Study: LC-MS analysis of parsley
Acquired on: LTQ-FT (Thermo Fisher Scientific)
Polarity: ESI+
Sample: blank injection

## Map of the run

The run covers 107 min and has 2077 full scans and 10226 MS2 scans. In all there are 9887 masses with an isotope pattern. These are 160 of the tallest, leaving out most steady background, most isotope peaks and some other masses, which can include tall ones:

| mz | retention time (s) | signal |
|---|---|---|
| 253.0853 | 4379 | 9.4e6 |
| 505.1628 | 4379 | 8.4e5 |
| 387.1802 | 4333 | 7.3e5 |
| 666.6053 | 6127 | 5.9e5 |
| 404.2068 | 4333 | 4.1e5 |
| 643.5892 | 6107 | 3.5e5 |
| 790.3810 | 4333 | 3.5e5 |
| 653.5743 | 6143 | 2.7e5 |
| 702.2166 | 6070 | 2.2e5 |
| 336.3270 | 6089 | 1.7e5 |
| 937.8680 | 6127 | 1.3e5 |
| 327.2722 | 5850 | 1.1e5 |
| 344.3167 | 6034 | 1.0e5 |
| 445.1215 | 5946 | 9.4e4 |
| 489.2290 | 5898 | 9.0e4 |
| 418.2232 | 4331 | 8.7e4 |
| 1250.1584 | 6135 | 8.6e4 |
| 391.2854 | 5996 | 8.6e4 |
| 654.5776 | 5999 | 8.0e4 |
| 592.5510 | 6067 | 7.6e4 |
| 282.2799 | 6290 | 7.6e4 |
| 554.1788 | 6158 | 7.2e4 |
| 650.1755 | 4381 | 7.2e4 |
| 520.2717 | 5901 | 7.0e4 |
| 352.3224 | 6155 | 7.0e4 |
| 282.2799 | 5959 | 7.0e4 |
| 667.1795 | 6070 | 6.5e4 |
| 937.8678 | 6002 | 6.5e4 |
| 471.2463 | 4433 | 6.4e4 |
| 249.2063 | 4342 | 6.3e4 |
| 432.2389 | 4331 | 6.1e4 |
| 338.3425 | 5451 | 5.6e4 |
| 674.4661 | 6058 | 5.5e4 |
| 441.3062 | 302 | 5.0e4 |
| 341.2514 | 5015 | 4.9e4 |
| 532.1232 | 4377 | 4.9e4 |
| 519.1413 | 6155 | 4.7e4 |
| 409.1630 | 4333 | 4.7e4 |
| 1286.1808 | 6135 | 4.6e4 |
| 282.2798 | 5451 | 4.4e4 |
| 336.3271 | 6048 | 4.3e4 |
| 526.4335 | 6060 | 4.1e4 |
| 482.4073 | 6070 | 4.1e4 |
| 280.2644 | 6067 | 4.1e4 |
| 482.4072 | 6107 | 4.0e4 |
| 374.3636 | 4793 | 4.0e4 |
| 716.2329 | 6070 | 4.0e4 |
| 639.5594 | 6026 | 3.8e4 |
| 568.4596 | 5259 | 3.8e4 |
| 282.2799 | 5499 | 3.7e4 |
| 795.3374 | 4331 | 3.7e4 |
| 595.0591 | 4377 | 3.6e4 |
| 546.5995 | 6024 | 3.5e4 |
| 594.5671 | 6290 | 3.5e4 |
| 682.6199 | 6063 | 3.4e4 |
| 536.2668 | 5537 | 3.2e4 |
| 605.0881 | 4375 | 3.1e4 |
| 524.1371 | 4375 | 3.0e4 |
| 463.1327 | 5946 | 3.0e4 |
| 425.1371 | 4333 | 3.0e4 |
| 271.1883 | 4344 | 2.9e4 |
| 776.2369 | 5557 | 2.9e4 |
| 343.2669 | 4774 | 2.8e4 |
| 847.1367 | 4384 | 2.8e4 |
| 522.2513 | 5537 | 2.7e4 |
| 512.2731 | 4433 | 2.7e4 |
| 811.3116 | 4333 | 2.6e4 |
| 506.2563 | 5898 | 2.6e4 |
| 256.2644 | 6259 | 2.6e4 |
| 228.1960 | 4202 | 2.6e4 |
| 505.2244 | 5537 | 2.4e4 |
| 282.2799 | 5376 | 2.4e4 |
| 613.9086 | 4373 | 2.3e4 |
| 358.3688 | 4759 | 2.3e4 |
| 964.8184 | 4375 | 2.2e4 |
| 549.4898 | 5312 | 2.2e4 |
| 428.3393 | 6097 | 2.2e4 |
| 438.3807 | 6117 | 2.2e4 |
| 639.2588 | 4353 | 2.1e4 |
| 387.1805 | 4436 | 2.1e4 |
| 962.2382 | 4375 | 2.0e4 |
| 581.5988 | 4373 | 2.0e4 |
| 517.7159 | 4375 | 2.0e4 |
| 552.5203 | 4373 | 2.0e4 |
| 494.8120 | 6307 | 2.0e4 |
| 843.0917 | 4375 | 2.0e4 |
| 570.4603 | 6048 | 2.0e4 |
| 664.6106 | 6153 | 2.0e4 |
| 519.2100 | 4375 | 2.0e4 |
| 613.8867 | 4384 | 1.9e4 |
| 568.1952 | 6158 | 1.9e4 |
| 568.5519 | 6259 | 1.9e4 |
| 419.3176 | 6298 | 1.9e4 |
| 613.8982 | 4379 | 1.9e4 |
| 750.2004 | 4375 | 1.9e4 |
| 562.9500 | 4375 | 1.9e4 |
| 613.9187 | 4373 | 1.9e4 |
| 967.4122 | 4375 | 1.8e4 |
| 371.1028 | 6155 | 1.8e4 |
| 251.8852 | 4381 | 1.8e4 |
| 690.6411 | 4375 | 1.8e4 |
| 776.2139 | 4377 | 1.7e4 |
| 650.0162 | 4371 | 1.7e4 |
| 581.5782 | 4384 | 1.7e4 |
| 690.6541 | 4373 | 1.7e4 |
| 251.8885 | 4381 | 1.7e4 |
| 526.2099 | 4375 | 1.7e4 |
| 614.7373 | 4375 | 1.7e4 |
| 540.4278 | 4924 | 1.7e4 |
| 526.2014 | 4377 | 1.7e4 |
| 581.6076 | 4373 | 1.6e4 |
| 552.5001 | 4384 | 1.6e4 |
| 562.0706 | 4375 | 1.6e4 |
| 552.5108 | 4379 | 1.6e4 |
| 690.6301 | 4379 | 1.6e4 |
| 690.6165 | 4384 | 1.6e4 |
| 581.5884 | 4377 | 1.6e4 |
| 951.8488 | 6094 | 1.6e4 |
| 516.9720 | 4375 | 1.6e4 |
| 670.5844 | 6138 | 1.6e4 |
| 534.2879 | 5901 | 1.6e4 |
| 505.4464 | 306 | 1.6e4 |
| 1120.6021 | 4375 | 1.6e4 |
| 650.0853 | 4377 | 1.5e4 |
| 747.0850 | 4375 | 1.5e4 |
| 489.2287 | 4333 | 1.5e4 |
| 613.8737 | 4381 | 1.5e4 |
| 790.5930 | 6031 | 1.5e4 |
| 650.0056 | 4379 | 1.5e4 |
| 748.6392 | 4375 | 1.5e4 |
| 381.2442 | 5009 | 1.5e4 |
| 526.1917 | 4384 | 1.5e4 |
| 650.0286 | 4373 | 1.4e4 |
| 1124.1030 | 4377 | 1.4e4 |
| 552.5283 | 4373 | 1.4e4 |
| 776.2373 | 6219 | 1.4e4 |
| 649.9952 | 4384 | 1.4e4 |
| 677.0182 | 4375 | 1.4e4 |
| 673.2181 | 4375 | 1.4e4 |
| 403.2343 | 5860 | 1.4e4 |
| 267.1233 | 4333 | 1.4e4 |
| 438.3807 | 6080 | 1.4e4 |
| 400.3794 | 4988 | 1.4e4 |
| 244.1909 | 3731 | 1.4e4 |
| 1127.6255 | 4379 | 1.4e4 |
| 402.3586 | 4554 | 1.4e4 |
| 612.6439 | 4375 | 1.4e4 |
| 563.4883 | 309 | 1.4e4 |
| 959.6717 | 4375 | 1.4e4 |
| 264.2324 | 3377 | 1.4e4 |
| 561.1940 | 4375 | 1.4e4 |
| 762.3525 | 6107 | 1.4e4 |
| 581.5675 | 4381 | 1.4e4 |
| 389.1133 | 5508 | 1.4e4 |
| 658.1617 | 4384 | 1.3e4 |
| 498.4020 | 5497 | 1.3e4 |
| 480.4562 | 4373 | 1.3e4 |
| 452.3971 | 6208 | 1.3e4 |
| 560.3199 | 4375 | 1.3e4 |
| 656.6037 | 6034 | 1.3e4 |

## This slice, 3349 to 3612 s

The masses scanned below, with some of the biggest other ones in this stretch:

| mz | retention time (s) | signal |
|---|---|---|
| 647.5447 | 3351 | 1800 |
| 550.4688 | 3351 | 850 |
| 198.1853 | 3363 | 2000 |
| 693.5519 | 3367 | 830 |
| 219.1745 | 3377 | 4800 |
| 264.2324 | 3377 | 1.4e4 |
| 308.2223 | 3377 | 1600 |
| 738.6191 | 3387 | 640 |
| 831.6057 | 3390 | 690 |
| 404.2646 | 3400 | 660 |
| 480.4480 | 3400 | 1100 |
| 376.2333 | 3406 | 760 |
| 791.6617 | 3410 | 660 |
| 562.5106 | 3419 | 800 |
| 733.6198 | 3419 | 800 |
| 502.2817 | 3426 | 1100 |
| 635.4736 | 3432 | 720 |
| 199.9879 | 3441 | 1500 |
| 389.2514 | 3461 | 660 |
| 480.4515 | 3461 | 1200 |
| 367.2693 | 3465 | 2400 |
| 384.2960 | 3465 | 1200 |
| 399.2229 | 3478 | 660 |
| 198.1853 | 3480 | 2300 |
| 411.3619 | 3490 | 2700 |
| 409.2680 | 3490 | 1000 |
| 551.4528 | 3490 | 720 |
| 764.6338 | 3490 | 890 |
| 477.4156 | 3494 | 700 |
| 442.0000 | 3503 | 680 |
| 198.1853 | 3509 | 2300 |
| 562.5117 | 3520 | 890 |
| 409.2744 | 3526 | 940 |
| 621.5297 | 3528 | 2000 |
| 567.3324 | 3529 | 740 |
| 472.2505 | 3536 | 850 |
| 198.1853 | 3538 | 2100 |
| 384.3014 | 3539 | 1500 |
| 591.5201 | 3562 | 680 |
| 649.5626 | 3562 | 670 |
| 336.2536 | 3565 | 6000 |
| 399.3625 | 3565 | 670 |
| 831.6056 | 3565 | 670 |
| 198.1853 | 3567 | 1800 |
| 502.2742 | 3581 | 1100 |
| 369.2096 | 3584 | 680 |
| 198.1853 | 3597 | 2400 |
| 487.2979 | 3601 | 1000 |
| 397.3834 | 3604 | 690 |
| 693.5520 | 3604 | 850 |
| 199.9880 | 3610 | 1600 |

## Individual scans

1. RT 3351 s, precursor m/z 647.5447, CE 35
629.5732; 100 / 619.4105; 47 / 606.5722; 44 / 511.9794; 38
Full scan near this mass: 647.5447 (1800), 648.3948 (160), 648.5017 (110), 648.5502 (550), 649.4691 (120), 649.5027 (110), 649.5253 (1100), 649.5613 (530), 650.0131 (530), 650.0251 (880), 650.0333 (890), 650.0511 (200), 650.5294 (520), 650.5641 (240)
Reads as inorganic or metal-containing ion.

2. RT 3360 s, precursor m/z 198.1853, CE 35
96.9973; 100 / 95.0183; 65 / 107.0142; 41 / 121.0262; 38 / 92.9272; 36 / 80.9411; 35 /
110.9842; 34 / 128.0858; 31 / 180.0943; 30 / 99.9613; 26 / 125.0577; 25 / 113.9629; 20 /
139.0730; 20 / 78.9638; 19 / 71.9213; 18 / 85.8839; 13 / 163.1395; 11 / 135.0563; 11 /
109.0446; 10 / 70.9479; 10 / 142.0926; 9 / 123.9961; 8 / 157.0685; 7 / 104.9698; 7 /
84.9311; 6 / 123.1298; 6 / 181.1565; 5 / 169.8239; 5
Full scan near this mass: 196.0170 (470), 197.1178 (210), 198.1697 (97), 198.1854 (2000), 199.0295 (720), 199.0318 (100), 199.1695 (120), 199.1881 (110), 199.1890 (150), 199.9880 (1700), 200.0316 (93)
Best ion formula, uncertain: C12H24NO+. Some main peaks are unassigned, so the spectrum may be mixed.

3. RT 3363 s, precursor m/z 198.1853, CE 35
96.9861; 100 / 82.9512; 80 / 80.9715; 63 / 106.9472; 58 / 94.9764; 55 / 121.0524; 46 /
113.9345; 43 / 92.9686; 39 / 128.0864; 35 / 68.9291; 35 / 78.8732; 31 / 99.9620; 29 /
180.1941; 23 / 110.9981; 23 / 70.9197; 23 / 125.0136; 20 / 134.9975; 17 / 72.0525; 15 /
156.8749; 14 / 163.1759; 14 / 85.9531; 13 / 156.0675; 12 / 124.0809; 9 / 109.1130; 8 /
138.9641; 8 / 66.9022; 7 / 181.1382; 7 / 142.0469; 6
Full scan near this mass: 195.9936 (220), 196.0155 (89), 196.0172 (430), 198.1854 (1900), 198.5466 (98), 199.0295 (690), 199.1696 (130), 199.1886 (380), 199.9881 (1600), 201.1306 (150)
Best ion formula, uncertain: C12H24NO+. Some main peaks are unassigned, so the spectrum may be mixed.

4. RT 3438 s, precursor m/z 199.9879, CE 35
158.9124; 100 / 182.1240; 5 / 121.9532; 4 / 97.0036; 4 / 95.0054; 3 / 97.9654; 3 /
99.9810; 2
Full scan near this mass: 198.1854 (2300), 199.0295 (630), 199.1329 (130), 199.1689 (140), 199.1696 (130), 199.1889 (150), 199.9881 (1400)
Reads as inorganic or metal-containing ion.

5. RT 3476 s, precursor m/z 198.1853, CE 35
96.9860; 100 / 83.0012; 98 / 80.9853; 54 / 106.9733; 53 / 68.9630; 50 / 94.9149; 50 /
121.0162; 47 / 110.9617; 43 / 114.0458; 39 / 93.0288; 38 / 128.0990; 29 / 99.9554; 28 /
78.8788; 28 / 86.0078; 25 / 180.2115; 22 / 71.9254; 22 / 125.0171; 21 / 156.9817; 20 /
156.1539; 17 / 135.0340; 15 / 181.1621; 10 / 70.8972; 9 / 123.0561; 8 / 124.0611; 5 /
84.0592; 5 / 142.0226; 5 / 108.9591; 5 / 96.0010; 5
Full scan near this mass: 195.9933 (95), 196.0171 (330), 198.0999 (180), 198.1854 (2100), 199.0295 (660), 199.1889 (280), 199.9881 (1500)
Best ion formula, uncertain: C12H24NO+. Some main peaks are unassigned, so the spectrum may be mixed.

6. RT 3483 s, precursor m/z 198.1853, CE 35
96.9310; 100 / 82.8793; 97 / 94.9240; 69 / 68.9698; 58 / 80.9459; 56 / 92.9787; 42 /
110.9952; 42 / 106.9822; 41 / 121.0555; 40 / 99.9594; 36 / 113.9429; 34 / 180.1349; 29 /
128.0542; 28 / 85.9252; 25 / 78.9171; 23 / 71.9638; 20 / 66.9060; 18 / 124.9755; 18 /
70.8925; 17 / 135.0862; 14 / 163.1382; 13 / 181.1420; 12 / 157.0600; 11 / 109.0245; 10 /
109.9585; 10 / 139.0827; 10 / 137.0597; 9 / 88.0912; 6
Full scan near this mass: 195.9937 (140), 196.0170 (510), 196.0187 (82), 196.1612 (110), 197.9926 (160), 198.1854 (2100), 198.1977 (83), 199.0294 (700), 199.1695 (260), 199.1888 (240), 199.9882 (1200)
Best ion formula, uncertain: C12H24NO+. Some main peaks are unassigned, so the spectrum may be mixed.

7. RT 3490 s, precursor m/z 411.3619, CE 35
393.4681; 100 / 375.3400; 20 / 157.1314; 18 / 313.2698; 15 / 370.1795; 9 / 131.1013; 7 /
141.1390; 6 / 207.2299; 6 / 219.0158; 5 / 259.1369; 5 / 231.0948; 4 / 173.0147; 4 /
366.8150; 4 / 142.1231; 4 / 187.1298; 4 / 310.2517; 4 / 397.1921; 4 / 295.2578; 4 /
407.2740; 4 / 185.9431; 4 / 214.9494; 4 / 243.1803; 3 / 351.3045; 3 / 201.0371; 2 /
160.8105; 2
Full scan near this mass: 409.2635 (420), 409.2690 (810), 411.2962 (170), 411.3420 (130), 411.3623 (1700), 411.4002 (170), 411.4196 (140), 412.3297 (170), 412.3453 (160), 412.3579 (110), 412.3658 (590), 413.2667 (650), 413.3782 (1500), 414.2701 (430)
Mass differences fit 2 H2O to 375.3400.

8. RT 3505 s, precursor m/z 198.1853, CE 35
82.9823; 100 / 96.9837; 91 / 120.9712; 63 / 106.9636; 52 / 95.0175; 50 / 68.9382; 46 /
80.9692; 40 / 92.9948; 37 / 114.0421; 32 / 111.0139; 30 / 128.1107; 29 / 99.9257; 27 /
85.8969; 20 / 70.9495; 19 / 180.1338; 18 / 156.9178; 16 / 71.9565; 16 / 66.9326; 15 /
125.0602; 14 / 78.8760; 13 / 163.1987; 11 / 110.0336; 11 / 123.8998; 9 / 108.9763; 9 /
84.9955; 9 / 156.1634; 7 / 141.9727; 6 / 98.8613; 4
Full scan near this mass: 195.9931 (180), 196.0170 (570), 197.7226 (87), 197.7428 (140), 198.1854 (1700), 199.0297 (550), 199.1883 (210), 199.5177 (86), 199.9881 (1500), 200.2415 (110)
Best ion formula, uncertain: C12H24NO+. Some main peaks are unassigned, so the spectrum may be mixed.

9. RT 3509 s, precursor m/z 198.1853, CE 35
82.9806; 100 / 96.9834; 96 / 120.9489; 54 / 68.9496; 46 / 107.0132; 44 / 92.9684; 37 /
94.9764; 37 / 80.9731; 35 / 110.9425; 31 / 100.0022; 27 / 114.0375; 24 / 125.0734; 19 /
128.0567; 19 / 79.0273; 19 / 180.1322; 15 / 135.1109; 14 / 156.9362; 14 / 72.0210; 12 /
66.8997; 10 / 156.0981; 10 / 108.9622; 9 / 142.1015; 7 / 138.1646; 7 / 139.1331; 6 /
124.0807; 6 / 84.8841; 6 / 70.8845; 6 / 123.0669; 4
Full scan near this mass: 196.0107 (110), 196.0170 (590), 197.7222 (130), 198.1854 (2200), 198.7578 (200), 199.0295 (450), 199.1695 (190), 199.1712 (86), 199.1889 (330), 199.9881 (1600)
Best ion formula, uncertain: C12H24NO+. Some main peaks are unassigned, so the spectrum may be mixed.

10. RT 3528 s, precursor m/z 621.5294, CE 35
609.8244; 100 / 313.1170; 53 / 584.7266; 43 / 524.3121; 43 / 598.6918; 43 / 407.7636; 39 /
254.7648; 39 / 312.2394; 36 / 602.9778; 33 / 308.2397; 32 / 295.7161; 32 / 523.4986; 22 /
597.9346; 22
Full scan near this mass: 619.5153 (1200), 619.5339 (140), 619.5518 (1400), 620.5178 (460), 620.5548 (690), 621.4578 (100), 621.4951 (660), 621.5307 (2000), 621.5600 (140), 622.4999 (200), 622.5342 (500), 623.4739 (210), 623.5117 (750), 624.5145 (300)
Reads as inorganic or metal-containing ion.

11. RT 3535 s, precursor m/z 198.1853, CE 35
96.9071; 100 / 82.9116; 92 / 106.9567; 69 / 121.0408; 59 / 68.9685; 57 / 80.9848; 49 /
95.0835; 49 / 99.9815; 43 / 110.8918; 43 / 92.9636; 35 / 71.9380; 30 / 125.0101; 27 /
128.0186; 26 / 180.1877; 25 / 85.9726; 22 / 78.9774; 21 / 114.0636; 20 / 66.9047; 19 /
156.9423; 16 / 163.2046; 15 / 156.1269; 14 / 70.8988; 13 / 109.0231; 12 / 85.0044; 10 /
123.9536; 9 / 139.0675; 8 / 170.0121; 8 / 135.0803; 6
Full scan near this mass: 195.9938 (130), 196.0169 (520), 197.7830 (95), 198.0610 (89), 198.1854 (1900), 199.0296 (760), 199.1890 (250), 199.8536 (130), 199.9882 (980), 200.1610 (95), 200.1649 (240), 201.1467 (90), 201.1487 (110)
Best ion formula, uncertain: C12H24NO+. Some main peaks are unassigned, so the spectrum may be mixed.

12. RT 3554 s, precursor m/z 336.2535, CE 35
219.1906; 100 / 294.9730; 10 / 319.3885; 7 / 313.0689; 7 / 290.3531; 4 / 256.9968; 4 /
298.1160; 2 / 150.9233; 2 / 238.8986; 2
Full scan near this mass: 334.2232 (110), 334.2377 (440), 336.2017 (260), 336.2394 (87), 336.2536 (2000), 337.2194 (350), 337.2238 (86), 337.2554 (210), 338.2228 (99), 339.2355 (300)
Best ion formula, uncertain: C20H34NO3+. Some main peaks are unassigned, so the spectrum may be mixed.

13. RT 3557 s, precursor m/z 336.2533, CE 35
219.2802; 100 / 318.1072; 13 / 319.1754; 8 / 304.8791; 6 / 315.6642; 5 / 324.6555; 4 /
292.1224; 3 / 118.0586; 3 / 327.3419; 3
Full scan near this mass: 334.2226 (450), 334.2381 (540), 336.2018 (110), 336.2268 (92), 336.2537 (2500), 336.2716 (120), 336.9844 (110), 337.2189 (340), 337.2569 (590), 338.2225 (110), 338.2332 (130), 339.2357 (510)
Best ion formula, uncertain: C20H34NO3+. Some main peaks are unassigned, so the spectrum may be mixed.

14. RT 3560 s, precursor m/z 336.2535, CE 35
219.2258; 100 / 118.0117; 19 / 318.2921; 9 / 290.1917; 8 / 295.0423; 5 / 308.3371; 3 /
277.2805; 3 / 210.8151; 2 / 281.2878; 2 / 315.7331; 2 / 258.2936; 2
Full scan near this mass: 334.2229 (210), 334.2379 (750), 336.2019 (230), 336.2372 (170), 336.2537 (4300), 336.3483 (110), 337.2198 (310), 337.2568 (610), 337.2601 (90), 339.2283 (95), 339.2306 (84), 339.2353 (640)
Best ion formula, uncertain: C20H34NO3+. This scan alone may not settle the call. Some main peaks are unassigned, so the spectrum may be mixed.

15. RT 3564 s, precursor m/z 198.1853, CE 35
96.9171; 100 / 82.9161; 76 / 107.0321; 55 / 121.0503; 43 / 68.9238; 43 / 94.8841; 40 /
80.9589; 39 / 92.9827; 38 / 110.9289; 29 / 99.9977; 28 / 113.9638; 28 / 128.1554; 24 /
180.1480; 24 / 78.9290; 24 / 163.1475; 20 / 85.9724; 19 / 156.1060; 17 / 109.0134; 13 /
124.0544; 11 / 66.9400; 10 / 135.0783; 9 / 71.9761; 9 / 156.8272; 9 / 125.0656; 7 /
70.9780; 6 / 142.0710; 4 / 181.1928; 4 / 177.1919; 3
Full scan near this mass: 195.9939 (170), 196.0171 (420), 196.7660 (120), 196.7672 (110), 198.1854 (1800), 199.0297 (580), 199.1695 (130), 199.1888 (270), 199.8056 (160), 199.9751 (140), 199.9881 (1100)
Best ion formula, uncertain: C12H24NO+. Some main peaks are unassigned, so the spectrum may be mixed.

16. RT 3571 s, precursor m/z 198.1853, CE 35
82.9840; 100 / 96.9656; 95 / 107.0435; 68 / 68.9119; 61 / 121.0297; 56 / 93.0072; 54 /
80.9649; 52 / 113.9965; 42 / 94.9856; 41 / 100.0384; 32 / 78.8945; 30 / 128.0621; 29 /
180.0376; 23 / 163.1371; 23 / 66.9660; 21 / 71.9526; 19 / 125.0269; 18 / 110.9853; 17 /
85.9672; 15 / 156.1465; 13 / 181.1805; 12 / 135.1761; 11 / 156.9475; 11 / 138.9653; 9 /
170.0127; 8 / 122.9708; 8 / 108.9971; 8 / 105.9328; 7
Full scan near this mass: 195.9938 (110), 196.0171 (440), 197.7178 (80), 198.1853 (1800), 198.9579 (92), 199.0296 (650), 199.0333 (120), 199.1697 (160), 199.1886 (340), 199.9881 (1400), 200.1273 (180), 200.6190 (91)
Best ion formula, uncertain: C12H24NO+. Some main peaks are unassigned, so the spectrum may be mixed.

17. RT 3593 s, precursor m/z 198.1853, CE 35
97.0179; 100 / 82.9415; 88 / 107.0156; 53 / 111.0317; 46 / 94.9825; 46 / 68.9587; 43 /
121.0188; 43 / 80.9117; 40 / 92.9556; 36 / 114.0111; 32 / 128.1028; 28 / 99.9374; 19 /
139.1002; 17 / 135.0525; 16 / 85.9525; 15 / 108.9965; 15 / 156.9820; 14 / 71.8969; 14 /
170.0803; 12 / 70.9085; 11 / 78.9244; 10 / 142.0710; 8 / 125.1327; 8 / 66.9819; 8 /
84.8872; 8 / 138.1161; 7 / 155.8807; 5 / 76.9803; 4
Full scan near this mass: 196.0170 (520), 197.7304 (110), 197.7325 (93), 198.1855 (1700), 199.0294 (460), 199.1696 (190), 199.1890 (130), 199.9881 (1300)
Best ion formula, uncertain: C12H24NO+. Some main peaks are unassigned, so the spectrum may be mixed.

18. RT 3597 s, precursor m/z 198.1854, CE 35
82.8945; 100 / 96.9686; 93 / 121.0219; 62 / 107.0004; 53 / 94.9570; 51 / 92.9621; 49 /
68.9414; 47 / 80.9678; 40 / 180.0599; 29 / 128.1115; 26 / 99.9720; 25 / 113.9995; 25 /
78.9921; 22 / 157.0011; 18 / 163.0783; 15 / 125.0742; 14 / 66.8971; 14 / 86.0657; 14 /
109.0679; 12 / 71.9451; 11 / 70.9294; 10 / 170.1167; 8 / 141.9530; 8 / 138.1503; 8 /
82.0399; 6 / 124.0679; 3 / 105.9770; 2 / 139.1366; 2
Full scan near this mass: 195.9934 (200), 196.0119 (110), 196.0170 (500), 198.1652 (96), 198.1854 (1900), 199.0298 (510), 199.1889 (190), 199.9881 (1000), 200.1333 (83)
Best ion formula, uncertain: C12H24NO+. Some main peaks are unassigned, so the spectrum may be mixed.

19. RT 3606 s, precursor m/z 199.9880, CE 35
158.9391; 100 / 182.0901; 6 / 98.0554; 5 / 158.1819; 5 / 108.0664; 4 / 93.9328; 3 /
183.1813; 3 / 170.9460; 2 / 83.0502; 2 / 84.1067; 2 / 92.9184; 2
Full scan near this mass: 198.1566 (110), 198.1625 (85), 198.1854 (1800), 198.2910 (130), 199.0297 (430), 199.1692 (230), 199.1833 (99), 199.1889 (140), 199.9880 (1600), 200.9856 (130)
Reads as inorganic or metal-containing ion.

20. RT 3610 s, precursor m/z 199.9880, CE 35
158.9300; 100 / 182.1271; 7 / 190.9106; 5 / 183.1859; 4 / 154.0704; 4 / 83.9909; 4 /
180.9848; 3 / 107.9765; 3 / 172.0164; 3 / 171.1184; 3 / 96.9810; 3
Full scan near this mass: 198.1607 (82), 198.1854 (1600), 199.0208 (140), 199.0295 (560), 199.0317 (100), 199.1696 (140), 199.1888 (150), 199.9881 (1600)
Reads as inorganic or metal-containing ion. This scan alone may not settle the call.

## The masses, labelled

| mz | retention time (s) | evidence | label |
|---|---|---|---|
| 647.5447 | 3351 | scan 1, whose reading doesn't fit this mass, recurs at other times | unlabelled (perhaps background, or a peak's tail) |
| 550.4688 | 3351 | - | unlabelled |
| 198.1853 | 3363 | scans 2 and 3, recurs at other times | tentatively C12H24NO+ (the spectrum may be mixed) (perhaps background, or a peak's tail) |
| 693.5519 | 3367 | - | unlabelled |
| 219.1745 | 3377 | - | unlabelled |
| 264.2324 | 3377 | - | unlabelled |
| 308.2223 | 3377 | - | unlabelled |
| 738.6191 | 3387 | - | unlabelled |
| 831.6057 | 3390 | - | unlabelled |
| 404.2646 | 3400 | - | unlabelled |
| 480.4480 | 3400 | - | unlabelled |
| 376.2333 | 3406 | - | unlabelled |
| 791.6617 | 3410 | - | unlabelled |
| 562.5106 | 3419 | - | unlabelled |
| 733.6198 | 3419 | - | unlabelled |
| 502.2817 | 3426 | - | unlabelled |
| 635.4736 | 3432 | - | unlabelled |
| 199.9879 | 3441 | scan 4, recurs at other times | probably an inorganic or metal-containing ion (perhaps background, or a peak's tail) |
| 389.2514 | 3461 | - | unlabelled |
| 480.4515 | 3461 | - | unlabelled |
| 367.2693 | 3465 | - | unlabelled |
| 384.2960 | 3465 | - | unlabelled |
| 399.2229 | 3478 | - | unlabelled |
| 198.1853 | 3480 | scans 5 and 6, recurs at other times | tentatively C12H24NO+ (the spectrum may be mixed) (perhaps background, or a peak's tail) |
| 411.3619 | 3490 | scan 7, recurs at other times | unlabelled (perhaps background, or a peak's tail) |
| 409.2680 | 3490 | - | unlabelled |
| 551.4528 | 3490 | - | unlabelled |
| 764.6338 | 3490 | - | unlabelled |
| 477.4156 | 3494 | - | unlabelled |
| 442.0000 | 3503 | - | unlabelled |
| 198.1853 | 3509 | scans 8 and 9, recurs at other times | tentatively C12H24NO+ (the spectrum may be mixed) (perhaps background, or a peak's tail) |
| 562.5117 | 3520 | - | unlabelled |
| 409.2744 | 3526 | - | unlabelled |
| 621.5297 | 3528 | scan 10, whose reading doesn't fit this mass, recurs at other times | unlabelled (perhaps background, or a peak's tail) |
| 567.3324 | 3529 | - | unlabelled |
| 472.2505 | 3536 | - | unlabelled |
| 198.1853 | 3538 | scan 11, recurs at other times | tentatively C12H24NO+ (the spectrum may be mixed) (perhaps background, or a peak's tail) |
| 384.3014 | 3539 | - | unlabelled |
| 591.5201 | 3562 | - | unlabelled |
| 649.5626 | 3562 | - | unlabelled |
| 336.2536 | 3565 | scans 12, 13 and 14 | tentatively C20H34NO3+ (the spectrum may be mixed) |
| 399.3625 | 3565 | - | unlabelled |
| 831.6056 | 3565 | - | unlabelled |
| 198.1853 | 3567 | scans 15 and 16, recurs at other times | tentatively C12H24NO+ (the spectrum may be mixed) (perhaps background, or a peak's tail) |
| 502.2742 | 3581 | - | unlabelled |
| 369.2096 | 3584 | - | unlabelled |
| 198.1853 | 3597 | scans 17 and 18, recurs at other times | tentatively C12H24NO+ (the spectrum may be mixed) (perhaps background, or a peak's tail) |
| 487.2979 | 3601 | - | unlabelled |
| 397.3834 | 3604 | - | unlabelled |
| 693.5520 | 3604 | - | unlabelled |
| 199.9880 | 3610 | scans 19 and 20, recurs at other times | probably an inorganic or metal-containing ion (perhaps background, or a peak's tail) |